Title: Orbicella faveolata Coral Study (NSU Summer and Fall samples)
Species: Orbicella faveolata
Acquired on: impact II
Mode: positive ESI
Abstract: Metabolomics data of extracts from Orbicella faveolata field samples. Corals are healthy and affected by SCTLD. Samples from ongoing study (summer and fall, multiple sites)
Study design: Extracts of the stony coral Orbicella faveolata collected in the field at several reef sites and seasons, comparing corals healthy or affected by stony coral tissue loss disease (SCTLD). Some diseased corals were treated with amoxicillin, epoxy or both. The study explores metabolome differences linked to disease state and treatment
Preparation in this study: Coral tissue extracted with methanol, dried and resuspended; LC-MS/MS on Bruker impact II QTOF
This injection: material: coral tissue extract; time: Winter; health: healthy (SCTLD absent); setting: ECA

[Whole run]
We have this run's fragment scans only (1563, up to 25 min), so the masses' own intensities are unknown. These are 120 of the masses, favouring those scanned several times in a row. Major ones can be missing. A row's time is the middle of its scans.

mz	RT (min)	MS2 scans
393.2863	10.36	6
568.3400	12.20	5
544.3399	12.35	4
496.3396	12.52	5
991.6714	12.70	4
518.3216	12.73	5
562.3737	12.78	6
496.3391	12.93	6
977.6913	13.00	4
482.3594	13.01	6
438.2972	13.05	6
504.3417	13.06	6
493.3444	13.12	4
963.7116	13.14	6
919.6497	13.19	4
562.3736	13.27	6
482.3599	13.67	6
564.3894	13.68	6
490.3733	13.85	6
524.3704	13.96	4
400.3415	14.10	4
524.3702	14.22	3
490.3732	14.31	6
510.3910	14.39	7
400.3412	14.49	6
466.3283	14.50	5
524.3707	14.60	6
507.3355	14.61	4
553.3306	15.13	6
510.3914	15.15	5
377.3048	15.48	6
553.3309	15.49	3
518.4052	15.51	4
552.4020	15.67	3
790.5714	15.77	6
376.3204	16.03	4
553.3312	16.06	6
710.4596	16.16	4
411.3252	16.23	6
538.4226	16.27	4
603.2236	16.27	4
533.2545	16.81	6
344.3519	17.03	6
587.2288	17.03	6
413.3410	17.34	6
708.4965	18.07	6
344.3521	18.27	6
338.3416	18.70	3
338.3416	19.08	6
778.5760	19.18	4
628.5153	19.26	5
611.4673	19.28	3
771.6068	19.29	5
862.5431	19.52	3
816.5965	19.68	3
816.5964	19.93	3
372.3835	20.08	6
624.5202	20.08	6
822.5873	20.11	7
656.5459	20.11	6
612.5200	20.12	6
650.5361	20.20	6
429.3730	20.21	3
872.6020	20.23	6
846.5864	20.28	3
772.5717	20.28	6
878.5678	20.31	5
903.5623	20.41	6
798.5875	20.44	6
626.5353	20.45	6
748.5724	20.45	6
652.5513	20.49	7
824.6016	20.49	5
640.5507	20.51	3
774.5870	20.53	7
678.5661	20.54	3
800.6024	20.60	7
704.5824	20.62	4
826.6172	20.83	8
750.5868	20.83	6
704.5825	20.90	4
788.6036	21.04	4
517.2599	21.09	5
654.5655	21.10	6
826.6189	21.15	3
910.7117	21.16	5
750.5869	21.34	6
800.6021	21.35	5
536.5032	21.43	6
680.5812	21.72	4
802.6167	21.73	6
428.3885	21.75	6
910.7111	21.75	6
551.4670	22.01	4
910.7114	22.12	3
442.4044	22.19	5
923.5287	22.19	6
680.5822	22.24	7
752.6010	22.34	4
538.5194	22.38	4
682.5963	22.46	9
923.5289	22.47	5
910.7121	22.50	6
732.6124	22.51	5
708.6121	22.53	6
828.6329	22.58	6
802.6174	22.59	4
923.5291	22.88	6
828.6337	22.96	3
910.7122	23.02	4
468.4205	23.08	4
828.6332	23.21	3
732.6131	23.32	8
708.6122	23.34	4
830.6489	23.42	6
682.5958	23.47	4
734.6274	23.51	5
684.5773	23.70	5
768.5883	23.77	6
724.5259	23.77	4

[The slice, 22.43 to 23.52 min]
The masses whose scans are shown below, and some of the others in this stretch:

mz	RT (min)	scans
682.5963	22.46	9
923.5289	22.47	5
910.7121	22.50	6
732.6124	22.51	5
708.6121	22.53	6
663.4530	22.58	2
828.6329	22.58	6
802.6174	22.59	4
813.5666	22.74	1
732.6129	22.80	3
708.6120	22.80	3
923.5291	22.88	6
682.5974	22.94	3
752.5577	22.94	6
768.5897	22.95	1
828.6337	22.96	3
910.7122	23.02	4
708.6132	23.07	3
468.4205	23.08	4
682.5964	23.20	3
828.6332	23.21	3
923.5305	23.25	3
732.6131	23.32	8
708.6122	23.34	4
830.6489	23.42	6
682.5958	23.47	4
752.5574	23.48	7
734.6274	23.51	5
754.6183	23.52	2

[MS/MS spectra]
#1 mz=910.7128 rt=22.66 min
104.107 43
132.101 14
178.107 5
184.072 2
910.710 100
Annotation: Best ion formula, uncertain: C56H96NO8+.
Peaks: m/z 910.710 C56H96NO8+ (precursor); m/z 178.107 C7H16NO4+; m/z 132.101 C6H14NO2+; m/z 104.107 C5H14NO+

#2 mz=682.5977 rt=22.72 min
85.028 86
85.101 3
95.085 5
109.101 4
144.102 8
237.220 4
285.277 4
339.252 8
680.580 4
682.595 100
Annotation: Candidate ion formulas, none certain: C41H80NO6+ 0.79. Assuming C41H80NO6+: assigned product ions: 339.252 C20H35O4+, 109.101 C8H13+, 95.085 C7H11+, 85.028 C4H5O2+. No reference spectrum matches.

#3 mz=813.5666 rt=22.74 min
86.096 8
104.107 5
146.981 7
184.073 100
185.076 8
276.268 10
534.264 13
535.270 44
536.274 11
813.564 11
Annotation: Low-mass fragments fit 104.107 C5H14NO+, 86.096 C5H12N+. No confident formula. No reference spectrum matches.

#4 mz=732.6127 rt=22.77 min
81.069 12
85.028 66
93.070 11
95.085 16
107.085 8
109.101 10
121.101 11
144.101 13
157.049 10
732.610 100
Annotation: Low-mass fragments fit 121.101 C9H13+, 107.085 C8H11+, 95.085 C7H11+, 93.070 C7H9+, 85.028 C4H5O2+, 81.069 C6H9+. No confident formula. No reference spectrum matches.

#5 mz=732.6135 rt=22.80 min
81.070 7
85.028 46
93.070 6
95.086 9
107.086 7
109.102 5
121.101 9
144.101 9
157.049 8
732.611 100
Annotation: Candidate ion formulas, none certain: C45H82NO6+ 0.52. Assuming C45H82NO6+: fragments: 157.049 C7H9O4+, 121.101 C9H13+, 109.102 C8H13+, 107.086 C8H11+, 95.086 C7H11+, 93.070 C7H9+, 85.028 C4H5O2+, 81.070 C6H9+. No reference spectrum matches.

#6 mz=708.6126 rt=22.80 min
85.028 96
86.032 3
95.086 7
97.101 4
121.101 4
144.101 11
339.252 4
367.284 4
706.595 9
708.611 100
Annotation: Best ion formula, uncertain: C43H82NO6+.
Peaks: m/z 708.611 C43H82NO6+ (precursor); m/z 367.284 C22H39O4+; m/z 95.086 C7H11+; m/z 85.028 C4H5O2+

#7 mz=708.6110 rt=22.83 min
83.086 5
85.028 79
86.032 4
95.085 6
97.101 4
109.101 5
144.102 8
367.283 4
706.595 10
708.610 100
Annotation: Low-mass fragments fit 144.102 C7H14NO2+, 109.101 C8H13+, 95.085 C7H11+, 85.028 C4H5O2+, 83.086 C6H11+. No confident formula. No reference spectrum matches.

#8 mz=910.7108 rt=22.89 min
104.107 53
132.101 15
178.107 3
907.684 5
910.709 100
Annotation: Best ion formula, uncertain: C56H96NO8+.
Peaks: m/z 910.709 C56H96NO8+ (precursor); m/z 178.107 C7H16NO4+; m/z 132.101 C6H14NO2+; m/z 104.107 C5H14NO+

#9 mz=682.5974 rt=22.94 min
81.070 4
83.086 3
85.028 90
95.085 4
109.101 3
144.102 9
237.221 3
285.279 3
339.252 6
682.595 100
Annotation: Candidate ion formulas, none certain: C41H80NO6+ 0.88. Assuming C41H80NO6+: assigned ions: 339.252 C20H35O4+, 95.085 C7H11+, 85.028 C4H5O2+. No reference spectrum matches.

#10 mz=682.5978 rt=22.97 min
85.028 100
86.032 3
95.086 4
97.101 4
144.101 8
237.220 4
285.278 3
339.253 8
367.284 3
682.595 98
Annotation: Candidate ion formulas, none certain: C41H80NO6+ 0.69. Assuming C41H80NO6+: peaks explained: 339.253 C20H35O4+, 95.086 C7H11+, 85.028 C4H5O2+. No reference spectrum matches.

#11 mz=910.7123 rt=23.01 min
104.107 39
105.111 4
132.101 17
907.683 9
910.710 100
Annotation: Best ion formula, uncertain: C56H96NO8+.
Peaks: m/z 910.710 C56H96NO8+ (precursor); m/z 132.101 C6H14NO2+; m/z 104.107 C5H14NO+

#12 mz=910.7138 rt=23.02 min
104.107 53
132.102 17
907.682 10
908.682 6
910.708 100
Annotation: Best ion formula, uncertain: C56H96NO8+.
Peaks: m/z 910.708 C56H96NO8+ (precursor); m/z 132.102 C6H14NO2+; m/z 104.107 C5H14NO+

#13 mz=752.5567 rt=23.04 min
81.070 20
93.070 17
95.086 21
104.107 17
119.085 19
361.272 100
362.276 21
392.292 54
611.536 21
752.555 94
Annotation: Ion formula C43H79NO7P+; adduct and structure open. Confidence 1.00. Class: Glycerophospholipids.
Peaks: m/z 752.555 C43H79NO7P+ (precursor); m/z 392.292 C20H43NO4P+; m/z 119.085 C9H11+; m/z 104.107 C5H14NO+; m/z 95.086 C7H11+; m/z 93.070 C7H9+; m/z 81.070 C6H9+

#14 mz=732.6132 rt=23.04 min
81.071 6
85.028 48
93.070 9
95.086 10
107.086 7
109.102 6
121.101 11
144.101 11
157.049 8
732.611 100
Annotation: Candidate ion formulas, none certain: C45H82NO6+ 0.84. Assuming C45H82NO6+: assigned product ions: 157.049 C7H9O4+, 121.101 C9H13+, 109.102 C8H13+, 107.086 C8H11+, 95.086 C7H11+, 93.070 C7H9+, 85.028 C4H5O2+, 81.071 C6H9+. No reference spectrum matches.

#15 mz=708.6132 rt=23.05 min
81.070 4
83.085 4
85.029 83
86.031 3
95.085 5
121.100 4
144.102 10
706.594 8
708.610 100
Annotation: Candidate ion formulas, none certain: C43H82NO6+ 0.88. Assuming C43H82NO6+: peaks explained: 121.100 C9H13+, 95.085 C7H11+, 85.029 C4H5O2+, 83.085 C6H11+, 81.070 C6H9+. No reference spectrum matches.

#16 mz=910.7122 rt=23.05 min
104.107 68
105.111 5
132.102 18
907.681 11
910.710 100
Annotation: Best ion formula, uncertain: C56H96NO8+.
Peaks: m/z 910.710 C56H96NO8+ (precursor); m/z 132.102 C6H14NO2+; m/z 104.107 C5H14NO+

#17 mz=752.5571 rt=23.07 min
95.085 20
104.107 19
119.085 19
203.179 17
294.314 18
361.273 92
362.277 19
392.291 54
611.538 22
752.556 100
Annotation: Likely the lipid PE O-38:5 (C43H78NO7P, [M+H]+). Confidence 0.88.
Peaks: m/z 752.556 C43H79NO7P+ (precursor); m/z 611.538 C41H71O3+; m/z 392.291 C24H40O4+•; m/z 361.273 C23H37O3+; m/z 294.314 C20H40N+; m/z 203.179 C15H23+; m/z 119.085 C9H11+; m/z 104.107 C5H14NO+; m/z 95.085 C7H11+

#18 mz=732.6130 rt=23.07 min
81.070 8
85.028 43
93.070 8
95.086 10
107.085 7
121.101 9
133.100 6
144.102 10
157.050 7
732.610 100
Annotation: Candidate ion formulas, none certain: C45H82NO6+ 0.88. Assuming C45H82NO6+: fragments: 157.050 C7H9O4+, 121.101 C9H13+, 107.085 C8H11+, 95.086 C7H11+, 93.070 C7H9+, 85.028 C4H5O2+, 81.070 C6H9+. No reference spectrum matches.

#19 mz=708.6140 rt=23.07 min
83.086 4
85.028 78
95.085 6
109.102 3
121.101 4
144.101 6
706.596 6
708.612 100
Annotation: Low-mass fragments fit 121.101 C9H13+, 95.085 C7H11+, 85.028 C4H5O2+. Candidate ion formulas, none certain: C43H82NO6+ 0.47. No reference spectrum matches.

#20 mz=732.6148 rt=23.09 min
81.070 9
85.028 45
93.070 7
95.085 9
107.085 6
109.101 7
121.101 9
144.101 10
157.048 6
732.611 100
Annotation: Low-mass fragments fit 144.101 C7H14NO2+, 121.101 C9H13+, 109.101 C8H13+, 95.085 C7H11+, 93.070 C7H9+, 85.028 C4H5O2+, 81.070 C6H9+. No confident formula. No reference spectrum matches.

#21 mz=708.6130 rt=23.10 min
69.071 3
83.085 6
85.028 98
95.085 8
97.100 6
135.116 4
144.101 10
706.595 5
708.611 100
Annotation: Low-mass fragments fit 95.085 C7H11+, 85.028 C4H5O2+, 83.085 C6H11+. No confident formula. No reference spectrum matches.

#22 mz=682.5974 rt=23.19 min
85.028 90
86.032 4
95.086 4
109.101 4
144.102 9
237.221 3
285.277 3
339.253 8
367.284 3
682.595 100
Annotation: Candidate ion formulas, none certain: C41H80NO6+ 0.87. Assuming C41H80NO6+: assigned ions: 339.253 C20H35O4+, 95.086 C7H11+, 85.028 C4H5O2+. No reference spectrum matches.

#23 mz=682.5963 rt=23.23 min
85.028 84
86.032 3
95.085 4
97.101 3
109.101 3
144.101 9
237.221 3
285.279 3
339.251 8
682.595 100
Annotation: Candidate ion formulas, none certain: C41H80NO6+ 0.72. Assuming C41H80NO6+: fragment formulas: 95.085 C7H11+, 85.028 C4H5O2+. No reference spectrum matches.

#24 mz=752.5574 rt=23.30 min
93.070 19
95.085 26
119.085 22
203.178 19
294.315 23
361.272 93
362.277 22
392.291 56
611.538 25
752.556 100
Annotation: Ion formula C43H79NO7P+; adduct and structure open. Confidence 1.00. Class: Glycerophospholipids.
Peaks: m/z 752.556 C43H79NO7P+ (precursor); m/z 611.538 C41H71O3+; m/z 392.291 C24H40O4+•; m/z 294.315 C20H40N+; m/z 203.178 C15H23+; m/z 119.085 C9H11+; m/z 95.085 C7H11+; m/z 93.070 C7H9+

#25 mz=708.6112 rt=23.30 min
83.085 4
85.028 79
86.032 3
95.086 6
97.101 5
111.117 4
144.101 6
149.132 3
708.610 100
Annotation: Candidate ion formulas, none certain: C43H82NO6+ 0.77. Assuming C43H82NO6+: assigned product ions: 111.117 C8H15+, 97.101 C7H13+, 95.086 C7H11+, 85.028 C4H5O2+, 83.085 C6H11+. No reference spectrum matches.

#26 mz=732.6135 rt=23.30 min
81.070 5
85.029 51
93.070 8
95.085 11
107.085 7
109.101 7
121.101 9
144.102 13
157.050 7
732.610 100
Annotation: Candidate ion formulas, none certain: C45H82NO6+ 0.75. Assuming C45H82NO6+: fragment formulas: 157.050 C7H9O4+, 121.101 C9H13+, 109.101 C8H13+, 107.085 C8H11+, 95.085 C7H11+, 93.070 C7H9+, 85.029 C4H5O2+, 81.070 C6H9+. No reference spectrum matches.

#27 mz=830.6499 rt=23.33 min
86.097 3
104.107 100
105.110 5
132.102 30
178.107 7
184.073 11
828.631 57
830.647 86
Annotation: Best ion formula, uncertain: C50H88NO8+. Confidence 0.79. Class: Glycerolipids.
Peaks: m/z 830.647 C50H88NO8+ (precursor); m/z 178.107 C7H16NO4+; m/z 132.102 C6H14NO2+; m/z 104.107 C5H14NO+

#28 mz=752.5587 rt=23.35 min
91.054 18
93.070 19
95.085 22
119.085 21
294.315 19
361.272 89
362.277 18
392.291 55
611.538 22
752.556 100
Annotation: Ion formula C43H79NO7P+; adduct and structure open. Confidence 1.00. Class: Glycerophospholipids.
Peaks: m/z 752.556 C43H79NO7P+ (precursor); m/z 611.538 C41H71O3+; m/z 392.291 C20H43NO4P+; m/z 294.315 C20H40N+; m/z 119.085 C9H11+; m/z 95.085 C7H11+; m/z 93.070 C7H9+; m/z 91.054 C7H7+

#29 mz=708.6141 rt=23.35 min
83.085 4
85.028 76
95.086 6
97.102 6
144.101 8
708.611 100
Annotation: Low-mass fragments fit 95.086 C7H11+, 85.028 C4H5O2+. Candidate ion formulas, none certain: C43H82NO6+ 0.25. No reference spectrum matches.

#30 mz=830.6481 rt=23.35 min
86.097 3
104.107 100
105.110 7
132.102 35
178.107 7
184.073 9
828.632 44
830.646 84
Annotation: Best ion formula, uncertain: C50H88NO8+. Confidence 0.79. Class: Glycerolipids.
Peaks: m/z 830.646 C50H88NO8+ (precursor); m/z 178.107 C7H16NO4+; m/z 132.102 C6H14NO2+; m/z 104.107 C5H14NO+

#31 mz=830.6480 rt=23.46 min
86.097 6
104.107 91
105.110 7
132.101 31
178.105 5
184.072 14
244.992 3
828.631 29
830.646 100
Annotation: Best ion formula, uncertain: C50H88NO8+. Confidence 0.79. Class: Glycerolipids.
Peaks: m/z 830.646 C50H88NO8+ (precursor); m/z 132.101 C6H14NO2+; m/z 104.107 C5H14NO+; m/z 86.097 C5H12N+

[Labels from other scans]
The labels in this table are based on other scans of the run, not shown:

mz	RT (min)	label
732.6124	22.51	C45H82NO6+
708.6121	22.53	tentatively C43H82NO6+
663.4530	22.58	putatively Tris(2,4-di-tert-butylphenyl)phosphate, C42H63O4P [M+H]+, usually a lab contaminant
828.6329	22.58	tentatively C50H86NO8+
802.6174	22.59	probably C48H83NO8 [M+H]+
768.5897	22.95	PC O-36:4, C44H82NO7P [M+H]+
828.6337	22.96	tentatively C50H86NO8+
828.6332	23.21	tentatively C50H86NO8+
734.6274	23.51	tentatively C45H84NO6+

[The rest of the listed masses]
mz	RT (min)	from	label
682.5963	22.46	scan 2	unassigned
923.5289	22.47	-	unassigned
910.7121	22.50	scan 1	tentatively C56H96NO8+
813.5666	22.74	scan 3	unassigned
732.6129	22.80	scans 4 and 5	unassigned
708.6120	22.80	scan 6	tentatively C43H82NO6+
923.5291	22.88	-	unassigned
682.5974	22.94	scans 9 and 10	unassigned
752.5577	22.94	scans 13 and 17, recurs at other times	likely PE O-38:5, C43H78NO7P [M+H]+ (perhaps background, or a peak's tail)
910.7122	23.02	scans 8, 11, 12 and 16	tentatively C56H96NO8+
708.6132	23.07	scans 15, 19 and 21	unassigned
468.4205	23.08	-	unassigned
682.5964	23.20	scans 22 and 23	unassigned
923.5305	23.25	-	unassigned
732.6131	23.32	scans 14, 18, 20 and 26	unassigned
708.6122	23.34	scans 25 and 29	unassigned
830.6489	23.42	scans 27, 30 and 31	tentatively C50H88NO8+
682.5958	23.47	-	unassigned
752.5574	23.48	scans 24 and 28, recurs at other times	C43H79NO7P+ (perhaps background, or a peak's tail)
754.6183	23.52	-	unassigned